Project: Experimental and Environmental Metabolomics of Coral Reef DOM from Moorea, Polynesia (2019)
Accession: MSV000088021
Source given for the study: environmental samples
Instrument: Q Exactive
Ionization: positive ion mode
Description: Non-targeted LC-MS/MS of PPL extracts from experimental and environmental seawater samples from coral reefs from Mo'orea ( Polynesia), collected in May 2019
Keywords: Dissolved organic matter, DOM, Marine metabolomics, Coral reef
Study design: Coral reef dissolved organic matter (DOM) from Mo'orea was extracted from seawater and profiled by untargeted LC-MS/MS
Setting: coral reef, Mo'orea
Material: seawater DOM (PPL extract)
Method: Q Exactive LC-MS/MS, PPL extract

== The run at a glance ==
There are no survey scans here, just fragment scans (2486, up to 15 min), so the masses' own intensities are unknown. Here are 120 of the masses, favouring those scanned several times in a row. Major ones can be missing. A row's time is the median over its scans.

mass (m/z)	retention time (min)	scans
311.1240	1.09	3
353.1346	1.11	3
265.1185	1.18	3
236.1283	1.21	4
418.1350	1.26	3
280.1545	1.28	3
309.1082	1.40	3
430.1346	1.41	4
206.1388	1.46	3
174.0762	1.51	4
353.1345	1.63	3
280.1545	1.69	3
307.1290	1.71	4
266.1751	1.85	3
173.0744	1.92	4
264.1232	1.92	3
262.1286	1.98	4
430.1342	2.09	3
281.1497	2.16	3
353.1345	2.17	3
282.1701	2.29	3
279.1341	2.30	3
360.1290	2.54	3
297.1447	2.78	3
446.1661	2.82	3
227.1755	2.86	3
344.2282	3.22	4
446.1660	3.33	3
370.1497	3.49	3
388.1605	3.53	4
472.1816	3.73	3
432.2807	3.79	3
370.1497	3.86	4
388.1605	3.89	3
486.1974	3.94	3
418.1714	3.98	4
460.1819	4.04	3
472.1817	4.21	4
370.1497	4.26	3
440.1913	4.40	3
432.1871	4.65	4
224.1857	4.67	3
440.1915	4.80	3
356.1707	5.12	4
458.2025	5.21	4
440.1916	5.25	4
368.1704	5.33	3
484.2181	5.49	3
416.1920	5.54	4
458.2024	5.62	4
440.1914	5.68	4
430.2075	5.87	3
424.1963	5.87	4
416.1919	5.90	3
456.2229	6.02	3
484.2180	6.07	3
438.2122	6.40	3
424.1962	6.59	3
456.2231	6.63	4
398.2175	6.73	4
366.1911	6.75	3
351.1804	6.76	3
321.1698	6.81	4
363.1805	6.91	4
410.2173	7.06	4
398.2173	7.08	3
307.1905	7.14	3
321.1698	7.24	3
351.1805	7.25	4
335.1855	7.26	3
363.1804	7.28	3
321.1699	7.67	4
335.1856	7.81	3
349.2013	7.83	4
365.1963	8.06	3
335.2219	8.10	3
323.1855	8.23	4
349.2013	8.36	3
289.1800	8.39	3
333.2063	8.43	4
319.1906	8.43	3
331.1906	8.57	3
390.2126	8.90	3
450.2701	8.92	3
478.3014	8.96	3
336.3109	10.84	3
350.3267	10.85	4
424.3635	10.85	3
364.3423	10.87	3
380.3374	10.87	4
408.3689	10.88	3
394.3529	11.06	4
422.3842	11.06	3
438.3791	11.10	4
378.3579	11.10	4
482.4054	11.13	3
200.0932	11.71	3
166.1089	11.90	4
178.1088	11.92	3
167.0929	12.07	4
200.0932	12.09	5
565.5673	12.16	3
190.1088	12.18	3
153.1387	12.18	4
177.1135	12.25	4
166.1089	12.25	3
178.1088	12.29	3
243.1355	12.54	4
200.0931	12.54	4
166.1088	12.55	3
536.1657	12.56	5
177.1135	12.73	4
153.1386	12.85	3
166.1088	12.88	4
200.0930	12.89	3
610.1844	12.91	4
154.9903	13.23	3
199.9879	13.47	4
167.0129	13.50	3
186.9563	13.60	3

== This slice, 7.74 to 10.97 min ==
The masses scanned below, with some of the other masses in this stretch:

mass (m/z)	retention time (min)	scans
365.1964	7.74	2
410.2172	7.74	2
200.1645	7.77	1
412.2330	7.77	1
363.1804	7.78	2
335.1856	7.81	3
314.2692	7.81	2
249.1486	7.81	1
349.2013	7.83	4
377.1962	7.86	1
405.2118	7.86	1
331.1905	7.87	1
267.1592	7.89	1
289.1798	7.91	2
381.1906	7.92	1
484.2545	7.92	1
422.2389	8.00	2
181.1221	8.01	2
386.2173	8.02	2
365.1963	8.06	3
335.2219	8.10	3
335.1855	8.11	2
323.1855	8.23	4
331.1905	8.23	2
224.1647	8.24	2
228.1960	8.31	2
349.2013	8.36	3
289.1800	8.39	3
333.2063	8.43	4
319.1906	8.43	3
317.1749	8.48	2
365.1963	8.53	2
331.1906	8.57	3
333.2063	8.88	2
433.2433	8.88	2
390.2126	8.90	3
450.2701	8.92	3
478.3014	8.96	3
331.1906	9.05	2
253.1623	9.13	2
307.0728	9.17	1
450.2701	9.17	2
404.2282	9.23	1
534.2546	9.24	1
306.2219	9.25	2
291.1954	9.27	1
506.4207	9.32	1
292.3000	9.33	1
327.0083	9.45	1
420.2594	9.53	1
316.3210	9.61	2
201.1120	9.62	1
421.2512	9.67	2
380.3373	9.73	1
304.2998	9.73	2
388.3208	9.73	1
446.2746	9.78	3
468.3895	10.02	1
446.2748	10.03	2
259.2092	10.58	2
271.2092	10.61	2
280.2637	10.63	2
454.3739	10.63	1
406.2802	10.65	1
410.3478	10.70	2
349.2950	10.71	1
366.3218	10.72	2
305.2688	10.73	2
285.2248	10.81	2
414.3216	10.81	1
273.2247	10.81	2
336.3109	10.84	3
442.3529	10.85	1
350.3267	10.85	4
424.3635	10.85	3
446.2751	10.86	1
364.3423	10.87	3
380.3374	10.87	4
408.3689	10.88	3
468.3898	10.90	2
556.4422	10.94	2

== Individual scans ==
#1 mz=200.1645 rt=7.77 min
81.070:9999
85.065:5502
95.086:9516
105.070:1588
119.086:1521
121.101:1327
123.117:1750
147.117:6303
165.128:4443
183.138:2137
Ion formula C11H22NO2+; adduct and structure open.
Annotated peaks:
183.138 C11H19O2+ loss of NH3
165.128 C11H17O+ loss of H2O + NH3
147.117 C11H15+ loss of 2 H2O + NH3
123.117 C9H15+ loss of C2H7NO2
121.101 C9H13+
119.086 C9H11+
105.070 C8H9+
95.086 C7H11+ loss of C4H11NO2
85.065 C5H9O+ loss of C6H13NO
81.070 C6H9+ loss of C5H13NO2

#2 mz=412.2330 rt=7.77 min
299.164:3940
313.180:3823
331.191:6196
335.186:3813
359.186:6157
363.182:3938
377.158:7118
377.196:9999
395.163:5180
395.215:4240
Ion C21H34NO7+, likely [M+NH4]+ of C21H30O7; structure open.
Annotated peaks:
377.196 C21H29O6+ loss of H2O + NH3
363.182 C20H27O6+
359.186 C21H27O5+ loss of 2 H2O + NH3
335.186 C19H27O5+ loss of C2H7NO2
331.191 C20H27O4+
313.180 C20H25O3+
299.164 C19H23O3+

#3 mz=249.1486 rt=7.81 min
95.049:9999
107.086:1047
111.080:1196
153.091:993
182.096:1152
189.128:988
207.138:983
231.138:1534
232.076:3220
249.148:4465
Ion formula C15H21O3+; adduct and structure open.
Annotated peaks:
249.148 C15H21O3+ (precursor)
231.138 C15H19O2+ loss of H2O
207.138 C13H19O2+ loss of C2H2O
189.128 C13H17O+ loss of C2H4O2
153.091 C9H13O2+ loss of C6H8O
111.080 C7H11O+ loss of C8H10O2
107.086 C8H11+ loss of C7H10O3
95.049 C6H7O+ loss of C9H14O2

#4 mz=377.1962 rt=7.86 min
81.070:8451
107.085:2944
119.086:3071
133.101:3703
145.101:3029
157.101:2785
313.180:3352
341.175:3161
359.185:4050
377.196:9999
Ion C21H29O6+, likely [M+H]+ of C21H28O6; structure open.
Annotated peaks:
377.196 C21H29O6+ (precursor)
359.185 C21H27O5+ loss of H2O
341.175 C21H25O4+ loss of 2 H2O
313.180 C20H25O3+ loss of CH2O2 + H2O
157.101 C12H13+
145.101 C11H13+
133.101 C10H13+
119.086 C9H11+
107.085 C8H11+
81.070 C6H9+

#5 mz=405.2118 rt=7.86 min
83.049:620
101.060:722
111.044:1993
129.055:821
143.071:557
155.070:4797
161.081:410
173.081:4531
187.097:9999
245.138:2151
Ion C19H33O9+, likely [M+H]+ of C19H32O9; structure open.
Annotated peaks:
245.138 C12H21O5+ loss of C7H12O4
187.097 C9H15O4+
173.081 C8H13O4+
161.081 C7H13O4+
155.070 C8H11O3+
143.071 C7H11O3+
129.055 C6H9O3+
111.044 C6H7O2+
101.060 C5H9O2+
83.049 C5H7O+

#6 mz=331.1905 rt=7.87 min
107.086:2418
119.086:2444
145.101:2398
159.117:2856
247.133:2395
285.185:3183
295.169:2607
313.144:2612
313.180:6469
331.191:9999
Ion formula C20H27O4+; adduct and structure open.
Annotated peaks:
331.191 C20H27O4+ (precursor)
313.180 C20H25O3+ loss of H2O
295.169 C20H23O2+ loss of 2 H2O
285.185 C19H25O2+ loss of CH2O2
247.133 C15H19O3+ loss of C5H8O
159.117 C12H15+ loss of C8H12O4
145.101 C11H13+ loss of C9H14O4
119.086 C9H11+
107.086 C8H11+

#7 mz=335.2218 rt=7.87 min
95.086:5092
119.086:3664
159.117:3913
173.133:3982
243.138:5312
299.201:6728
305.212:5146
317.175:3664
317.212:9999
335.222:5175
Ion formula C20H31O4+; adduct and structure open.
Annotated peaks:
335.222 C20H31O4+ (precursor)
317.212 C20H29O3+ loss of H2O
305.212 C19H29O3+ loss of CH2O
299.201 C20H27O2+ loss of 2 H2O
173.133 C13H17+ loss of C7H14O4
159.117 C12H15+ loss of C8H16O4
119.086 C9H11+
95.086 C7H11+

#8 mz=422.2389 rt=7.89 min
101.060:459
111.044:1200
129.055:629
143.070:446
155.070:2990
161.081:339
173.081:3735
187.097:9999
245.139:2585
Ion C19H36NO9+, likely [M+NH4]+ of C19H32O9; structure open.
Annotated peaks:
245.139 C12H21O5+ loss of C7H15NO4
187.097 C9H15O4+
173.081 C8H13O4+
155.070 C8H11O3+
143.070 C7H11O3+
129.055 C6H9O3+
111.044 C6H7O2+
101.060 C5H9O2+

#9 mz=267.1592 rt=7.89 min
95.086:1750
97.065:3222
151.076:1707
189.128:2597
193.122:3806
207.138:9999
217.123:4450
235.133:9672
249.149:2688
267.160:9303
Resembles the [M+H]+ spectrum of Methyl jasmonate (CCC=CCC1C(=O)CCC1CC(=O)OC, m/z 225.1485); the precursor differs by +C2H2O. So [M+H]+ of C15H22O4. The link is tentative.
Annotated peaks:
267.160 C15H23O4+ (precursor)
249.149 C15H21O3+ loss of H2O
235.133 C14H19O3+ loss of CH4O
217.123 C14H17O2+
207.138 C13H19O2+ loss of C2H4O2
193.122 C12H17O2+ loss of C3H6O2
189.128 C13H17O+ loss of C2H6O3
151.076 C9H11O2+ loss of C6H12O2
97.065 C6H9O+ loss of C9H14O3
95.086 C7H11+ loss of C8H12O4

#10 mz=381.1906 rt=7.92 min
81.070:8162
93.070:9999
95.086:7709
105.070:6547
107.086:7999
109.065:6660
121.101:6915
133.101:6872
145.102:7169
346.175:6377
Ion C20H29O7+, likely [M+H]+ of C20H28O7; structure open.
Annotated peaks:
145.102 C11H13+
133.101 C10H13+
121.101 C9H13+
109.065 C7H9O+
107.086 C8H11+
105.070 C8H9+
95.086 C7H11+
93.070 C7H9+
81.070 C6H9+

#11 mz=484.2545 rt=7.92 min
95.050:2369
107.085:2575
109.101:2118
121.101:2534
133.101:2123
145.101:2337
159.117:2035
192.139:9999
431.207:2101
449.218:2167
Ion formula C24H38NO9+; adduct and structure open.
Annotated peaks:
449.218 C24H33O8+ loss of H2O + NH3
431.207 C24H31O7+ loss of 2 H2O + NH3
192.139 C12H18NO+
159.117 C12H15+
145.101 C11H13+
133.101 C10H13+
121.101 C9H13+
109.101 C8H13+
107.085 C8H11+
95.050 C6H7O+

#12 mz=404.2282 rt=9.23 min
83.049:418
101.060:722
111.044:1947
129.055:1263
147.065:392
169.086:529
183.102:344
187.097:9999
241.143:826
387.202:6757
Ion C19H34NO8+, likely [M+NH4]+ of C19H30O8; structure open.
Annotated peaks:
387.202 C19H31O8+ loss of NH3
241.143 C13H21O4+ loss of C6H13NO4
187.097 C9H15O4+
169.086 C9H13O3+
129.055 C6H9O3+
111.044 C6H7O2+
101.060 C5H9O2+
83.049 C5H7O+

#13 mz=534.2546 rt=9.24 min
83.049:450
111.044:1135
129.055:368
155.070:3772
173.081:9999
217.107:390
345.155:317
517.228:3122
Ion C24H40NO12+, likely [M+NH4]+ of C24H36O12; structure open.
Candidates for C24H36O12 [M+NH4]+, with the chance of each:
0.22 O=C1CCCCC(=O)OCCOC(=O)CCCCC(=O)OCCOC(=O)CCCCC(=O)OCCO1 (in silico)
0.78 none of these
Annotated peaks:
517.228 C24H37O12+ loss of NH3
173.081 C8H13O4+
155.070 C8H11O3+
111.044 C6H7O2+
83.049 C5H7O+

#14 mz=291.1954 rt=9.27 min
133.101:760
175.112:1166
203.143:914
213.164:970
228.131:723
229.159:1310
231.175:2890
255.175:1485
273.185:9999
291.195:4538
Ion C18H27O3+, likely [M+H]+ of C18H26O3; structure open.
Annotated peaks:
291.195 C18H27O3+ (precursor)
273.185 C18H25O2+ loss of H2O
255.175 C18H23O+ loss of 2 H2O
231.175 C16H23O+ loss of C2H4O2
229.159 C16H21O+ loss of C2H6O2
213.164 C16H21+ loss of C2H6O3
203.143 C14H19O+ loss of C4H8O2
175.112 C12H15O+ loss of C6H12O2
133.101 C10H13+ loss of C8H14O3

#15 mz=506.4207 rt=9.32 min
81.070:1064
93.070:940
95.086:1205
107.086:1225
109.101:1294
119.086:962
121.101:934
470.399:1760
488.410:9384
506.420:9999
Ion formula C31H56NO4+; adduct and structure open.
Annotated peaks:
506.420 C31H56NO4+ (precursor)
488.410 C31H54NO3+ loss of H2O
470.399 C31H52NO2+ loss of 2 H2O
121.101 C9H13+
119.086 C9H11+
109.101 C8H13+
107.086 C8H11+
95.086 C7H11+
93.070 C7H9+
81.070 C6H9+

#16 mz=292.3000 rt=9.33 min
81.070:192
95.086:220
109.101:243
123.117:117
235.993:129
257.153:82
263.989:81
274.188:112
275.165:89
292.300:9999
Ion formula C20H38N+; adduct and structure open.
Annotated peaks:
292.300 C20H38N+ (precursor)
123.117 C9H15+ loss of C11H23N
109.101 C8H13+ loss of C12H25N
95.086 C7H11+ loss of C13H27N
81.070 C6H9+

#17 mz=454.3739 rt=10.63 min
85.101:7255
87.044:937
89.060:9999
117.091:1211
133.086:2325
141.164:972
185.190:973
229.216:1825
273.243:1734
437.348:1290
[M+NH4]+ of C23H48O7; a weak lead is CCCCCCCCCCCOCCOCCOCCOCCOCCOCCO or something close to it. Class: Organooxygen compounds.
Annotated peaks:
437.348 C23H49O7+ loss of NH3
229.216 C14H29O2+
185.190 C12H25O+
141.164 C10H21+
133.086 C6H13O3+
117.091 C6H13O2+
89.060 C4H9O2+
87.044 C4H7O2+
85.101 C6H13+

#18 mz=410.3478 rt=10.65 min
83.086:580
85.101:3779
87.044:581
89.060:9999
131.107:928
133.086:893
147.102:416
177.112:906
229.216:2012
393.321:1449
[M+NH4]+ of C21H44O6; a weak lead is 2-[2-[2-[2-(2-undecoxyethoxy)ethoxy]ethoxy]ethoxy]ethanol, CCCCCCCCCCCOCCOCCOCCOCCOCCO or something close to it. Class: Organooxygen compounds.
Annotated peaks:
393.321 C21H45O6+ loss of NH3
147.102 C7H15O3+
131.107 C7H15O2+
87.044 C4H7O2+
85.101 C6H13+
83.086 C6H11+

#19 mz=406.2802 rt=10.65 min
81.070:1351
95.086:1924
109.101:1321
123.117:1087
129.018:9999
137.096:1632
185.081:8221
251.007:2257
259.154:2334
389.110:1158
[M+NH4]+ of C20H36O7; a weak lead is CCCCCCOC(=O)C(O)(CC(=O)OCCCC)CC(=O)OCCCC or something close to it. Class: Carboxylic acids and derivatives.
Candidates for C20H36O7 [M+NH4]+, with the chance of each:
0.25 CCCCCCOC(=O)C(O)(CC(=O)OCCCC)CC(=O)OCCCC
0.10 CCCCCCOC(=O)CC(O)(CC(=O)OCCCC)C(=O)OCCCC (in silico)
0.65 none of these
Annotated peaks:
259.154 C13H23O5+ loss of C7H17NO2
185.081 C9H13O4+
137.096 C9H13O+
129.018 C5H5O4+
123.117 C9H15+
109.101 C8H13+
95.086 C7H11+
81.070 C6H9+

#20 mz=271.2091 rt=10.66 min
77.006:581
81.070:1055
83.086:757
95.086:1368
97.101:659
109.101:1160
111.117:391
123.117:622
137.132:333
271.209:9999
Ion C16H31OS+, likely [M+H]+ of C16H30OS; structure open.
Annotated peaks:
271.209 C16H31OS+ (precursor)
137.132 C10H17+ loss of C6H14OS
123.117 C9H15+ loss of C7H16OS
111.117 C8H15+ loss of C8H16OS
109.101 C8H13+ loss of C8H18OS
97.101 C7H13+ loss of C9H18OS
95.086 C7H11+ loss of C9H20OS
83.086 C6H11+ loss of C10H20OS
81.070 C6H9+ loss of C10H22OS
77.006 C2H5OS+ loss of C14H26

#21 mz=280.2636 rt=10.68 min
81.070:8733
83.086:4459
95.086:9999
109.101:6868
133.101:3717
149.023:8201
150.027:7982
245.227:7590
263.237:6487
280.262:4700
A weak lead: FA 18:2 amide, C18H33NO, [M+H]+.
Annotated peaks:
280.262 C18H34NO+ (precursor)
263.237 C18H31O+ loss of NH3
245.227 C18H29+ loss of H2O + NH3
133.101 C10H13+
109.101 C8H13+ loss of C10H21NO
95.086 C7H11+ loss of C11H23NO
83.086 C6H11+ loss of C12H23NO
81.070 C6H9+ loss of C12H25NO

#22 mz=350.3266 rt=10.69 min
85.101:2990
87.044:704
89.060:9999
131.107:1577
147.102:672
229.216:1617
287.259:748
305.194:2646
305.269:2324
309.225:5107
Best ion formula, uncertain: C19H44NO4+.
Annotated peaks:
305.269 C17H37O4+ loss of C2H7N
287.259 C17H35O3+
147.102 C7H15O3+
131.107 C7H15O2+
87.044 C4H7O2+
85.101 C6H13+

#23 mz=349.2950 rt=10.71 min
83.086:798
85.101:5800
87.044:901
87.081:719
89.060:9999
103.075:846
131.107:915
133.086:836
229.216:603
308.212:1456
Ion C19H41O5+, likely [M+H]+ of C19H40O5; structure open. Class: Organooxygen compounds.
Candidates for C19H40O5 [M+H]+, with the chance of each:
0.08 CCCCCCCCCCOCCOCCOCCOCC(C)O (in silico)
0.03 CCCCCCCCCCOCC(C)OCCOCCOCCO (in silico)
0.03 CCCCCCCCCCOCCOCCOCCOCCCO (in silico)
0.86 none of these
Annotated peaks:
229.216 C14H29O2+ loss of C5H12O3
131.107 C7H15O2+
103.075 C5H11O2+
87.081 C5H11O+
87.044 C4H7O2+
85.101 C6H13+
83.086 C6H11+

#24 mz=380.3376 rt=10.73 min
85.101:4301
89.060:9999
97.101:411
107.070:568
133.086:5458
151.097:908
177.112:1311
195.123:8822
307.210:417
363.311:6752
Neutral losses: NH3 to 363.311. Fragments with one fitting formula: 151.097 C6H15O4+, 133.086 C6H13O3+, 107.070 C4H11O3+, 89.060 C4H9O2+, 85.101 C6H13+. Commonly read as 133.086 (polyethylene glycol unit), 89.060 (polyethylene glycol unit), though other structures fit.

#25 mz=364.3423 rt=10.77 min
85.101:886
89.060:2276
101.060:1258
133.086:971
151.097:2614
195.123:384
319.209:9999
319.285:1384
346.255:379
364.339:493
Best ion formula, uncertain: C20H46NO4+.

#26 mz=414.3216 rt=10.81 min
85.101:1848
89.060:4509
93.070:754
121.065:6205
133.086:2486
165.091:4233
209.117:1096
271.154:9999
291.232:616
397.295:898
Ion C23H44NO5+, likely [M+NH4]+ of C23H40O5; structure open.
Annotated peaks:
397.295 C23H41O5+ loss of NH3
271.154 C14H23O5+ loss of C9H21N
209.117 C12H17O3+
165.091 C10H13O2+
121.065 C8H9O+
93.070 C7H9+
85.101 C6H13+

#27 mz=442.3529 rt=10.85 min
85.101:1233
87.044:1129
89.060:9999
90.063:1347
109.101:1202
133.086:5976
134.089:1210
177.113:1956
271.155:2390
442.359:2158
Ion C25H48NO5+, likely [M+NH4]+ of C25H44O5; structure open.
Annotated peaks:
271.155 C14H23O5+ loss of C11H25N
109.101 C8H13+
87.044 C4H7O2+
85.101 C6H13+

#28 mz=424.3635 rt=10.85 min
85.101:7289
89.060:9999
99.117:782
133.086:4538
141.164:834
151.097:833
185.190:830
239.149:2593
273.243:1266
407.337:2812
[M+NH4]+ of C22H46O6; probably Laureth-5, CCCCCCCCCCCCOCCOCCOCCOCCOCCO or a near isomer. Class: Organooxygen compounds.
Annotated peaks:
407.337 C22H47O6+ loss of NH3
239.149 C10H23O6+ loss of C12H27N
185.190 C12H25O+
151.097 C6H15O4+
141.164 C10H21+
99.117 C7H15+
85.101 C6H13+

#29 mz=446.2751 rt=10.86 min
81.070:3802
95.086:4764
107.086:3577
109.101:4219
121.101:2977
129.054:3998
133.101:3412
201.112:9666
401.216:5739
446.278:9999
Best ion formula, uncertain: C22H40NO8+. This scan alone may not settle the call.
Annotated peaks:
446.278 C22H40NO8+ (precursor)
401.216 C20H33O8+ loss of C2H7N
201.112 C10H17O4+
133.101 C10H13+
129.054 C6H9O3+
121.101 C9H13+
109.101 C8H13+
107.086 C8H11+
95.086 C7H11+
81.070 C6H9+

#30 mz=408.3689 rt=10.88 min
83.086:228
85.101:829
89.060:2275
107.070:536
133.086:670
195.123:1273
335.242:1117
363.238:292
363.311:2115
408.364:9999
Neutral losses: C2H7N to 363.311. Fragments with one fitting formula: 133.086 C6H13O3+, 107.070 C4H11O3+, 89.060 C4H9O2+, 85.101 C6H13+, 83.086 C6H11+. Commonly read as 133.086 (polyethylene glycol unit), 89.060 (polyethylene glycol unit), though other structures fit.

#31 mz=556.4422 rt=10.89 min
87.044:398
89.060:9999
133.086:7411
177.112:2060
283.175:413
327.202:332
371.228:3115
[M+NH4]+ of C28H58O9; probably Octaethylene glycol monododecyl ether, CCCCCCCCCCCCOCCOCCOCCOCCOCCOCCOCCOCCO or a near isomer. Class: Organooxygen compounds.
Annotated peaks:
371.228 C16H35O9+ loss of C12H27N
283.175 C12H27O7+
177.112 C8H17O4+
133.086 C6H13O3+
89.060 C4H9O2+

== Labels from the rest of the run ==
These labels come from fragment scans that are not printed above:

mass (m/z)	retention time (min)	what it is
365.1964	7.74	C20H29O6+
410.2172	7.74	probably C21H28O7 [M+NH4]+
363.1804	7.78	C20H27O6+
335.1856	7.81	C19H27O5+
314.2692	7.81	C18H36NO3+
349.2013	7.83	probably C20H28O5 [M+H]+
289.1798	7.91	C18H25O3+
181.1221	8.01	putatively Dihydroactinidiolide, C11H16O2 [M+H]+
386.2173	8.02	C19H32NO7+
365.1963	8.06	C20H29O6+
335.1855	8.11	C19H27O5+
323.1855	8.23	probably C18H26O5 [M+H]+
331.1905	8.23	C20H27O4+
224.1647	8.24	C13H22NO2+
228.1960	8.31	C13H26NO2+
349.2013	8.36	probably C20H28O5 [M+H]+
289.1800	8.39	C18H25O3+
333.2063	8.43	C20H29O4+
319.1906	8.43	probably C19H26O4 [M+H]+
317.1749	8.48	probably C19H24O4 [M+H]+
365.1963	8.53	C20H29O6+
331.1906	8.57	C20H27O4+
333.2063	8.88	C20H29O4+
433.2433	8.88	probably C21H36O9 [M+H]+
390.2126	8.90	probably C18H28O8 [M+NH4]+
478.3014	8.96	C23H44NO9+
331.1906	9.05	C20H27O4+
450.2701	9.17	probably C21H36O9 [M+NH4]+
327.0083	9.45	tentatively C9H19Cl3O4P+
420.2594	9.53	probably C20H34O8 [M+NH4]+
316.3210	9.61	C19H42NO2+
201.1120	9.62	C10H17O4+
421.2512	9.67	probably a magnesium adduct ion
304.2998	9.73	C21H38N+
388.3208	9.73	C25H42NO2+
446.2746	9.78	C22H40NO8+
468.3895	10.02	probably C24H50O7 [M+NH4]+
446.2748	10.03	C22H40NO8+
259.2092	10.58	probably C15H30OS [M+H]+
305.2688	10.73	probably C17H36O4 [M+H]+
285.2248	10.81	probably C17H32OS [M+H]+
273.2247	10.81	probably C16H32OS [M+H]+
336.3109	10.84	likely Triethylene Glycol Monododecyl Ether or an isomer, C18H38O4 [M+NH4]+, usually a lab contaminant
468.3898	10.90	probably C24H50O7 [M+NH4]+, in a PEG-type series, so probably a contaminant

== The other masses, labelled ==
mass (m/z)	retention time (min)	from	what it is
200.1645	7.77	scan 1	C11H22NO2+
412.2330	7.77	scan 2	probably C21H30O7 [M+NH4]+
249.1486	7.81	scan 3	C15H21O3+
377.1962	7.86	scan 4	probably C21H28O6 [M+H]+
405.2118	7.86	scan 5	probably C19H32O9 [M+H]+
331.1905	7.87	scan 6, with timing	probably [M+H-H2O]+ of the molecule that gives 349.2013 (C20H28O5)
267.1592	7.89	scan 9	probably C15H22O4 [M+H]+
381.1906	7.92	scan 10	probably C20H28O7 [M+H]+
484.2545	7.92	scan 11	C24H38NO9+
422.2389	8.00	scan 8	probably C19H32O9 [M+NH4]+
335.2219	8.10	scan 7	C20H31O4+
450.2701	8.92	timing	probably [M+NH4]+ of the molecule that gives 433.2433 (C21H36O9)
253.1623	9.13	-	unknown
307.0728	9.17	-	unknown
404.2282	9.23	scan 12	probably C19H30O8 [M+NH4]+
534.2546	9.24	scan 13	probably C24H36O12 [M+NH4]+
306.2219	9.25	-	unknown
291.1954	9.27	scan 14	probably C18H26O3 [M+H]+
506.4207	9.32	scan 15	C31H56NO4+
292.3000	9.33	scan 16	C20H38N+
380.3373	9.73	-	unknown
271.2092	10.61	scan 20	probably C16H30OS [M+H]+
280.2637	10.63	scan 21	tentatively FA 18:2 amide, C18H33NO [M+H]+
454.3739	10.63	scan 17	tentatively CCCCCCCCCCCOCCOCCOCCOCCOCCOCCO or an isomer, C23H48O7 [M+NH4]+, usually a lab contaminant
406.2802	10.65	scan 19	tentatively CCCCCCOC(=O)C(O)(CC(=O)OCCCC)CC(=O)OCCCC or an isomer, C20H36O7 [M+NH4]+, usually a lab contaminant
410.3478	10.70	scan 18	tentatively 2-[2-[2-[2-(2-undecoxyethoxy)ethoxy]ethoxy]ethoxy]ethanol or an isomer, C21H44O6 [M+NH4]+, usually a lab contaminant
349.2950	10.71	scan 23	probably C19H40O5 [M+H]+
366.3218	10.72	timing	probably [M+NH4]+ of the molecule that gives 349.2950 (C19H40O5)
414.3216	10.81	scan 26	probably C23H40O5 [M+NH4]+
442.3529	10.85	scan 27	probably C25H44O5 [M+NH4]+
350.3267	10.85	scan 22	tentatively C19H44NO4+, in a PEG-type series, so probably a contaminant
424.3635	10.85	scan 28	likely Laureth-5 or an isomer, C22H46O6 [M+NH4]+, usually a lab contaminant
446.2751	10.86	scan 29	tentatively C22H40NO8+
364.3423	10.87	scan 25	tentatively C20H46NO4+
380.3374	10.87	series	likely a PEG-type polymer or detergent, one of a series 44.026 Da apart in neutral mass
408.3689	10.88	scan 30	unknown
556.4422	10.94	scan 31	likely Octaethylene glycol monododecyl ether or an isomer, C28H58O9 [M+NH4]+, usually a lab contaminant

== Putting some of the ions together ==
- At 7.83 min, 2 masses probably come from one molecule, C20H28O5: 349.2013 [M+H]+ and 331.1905 [M+H-H2O]+.
- At 8.88 min, 2 masses probably come from one molecule, C21H36O9: 433.2433 [M+H]+ and 450.2701 [M+NH4]+.
- At 10.71 min, 2 masses probably come from one molecule, C19H40O5: 349.2950 [M+H]+ and 366.3218 [M+NH4]+.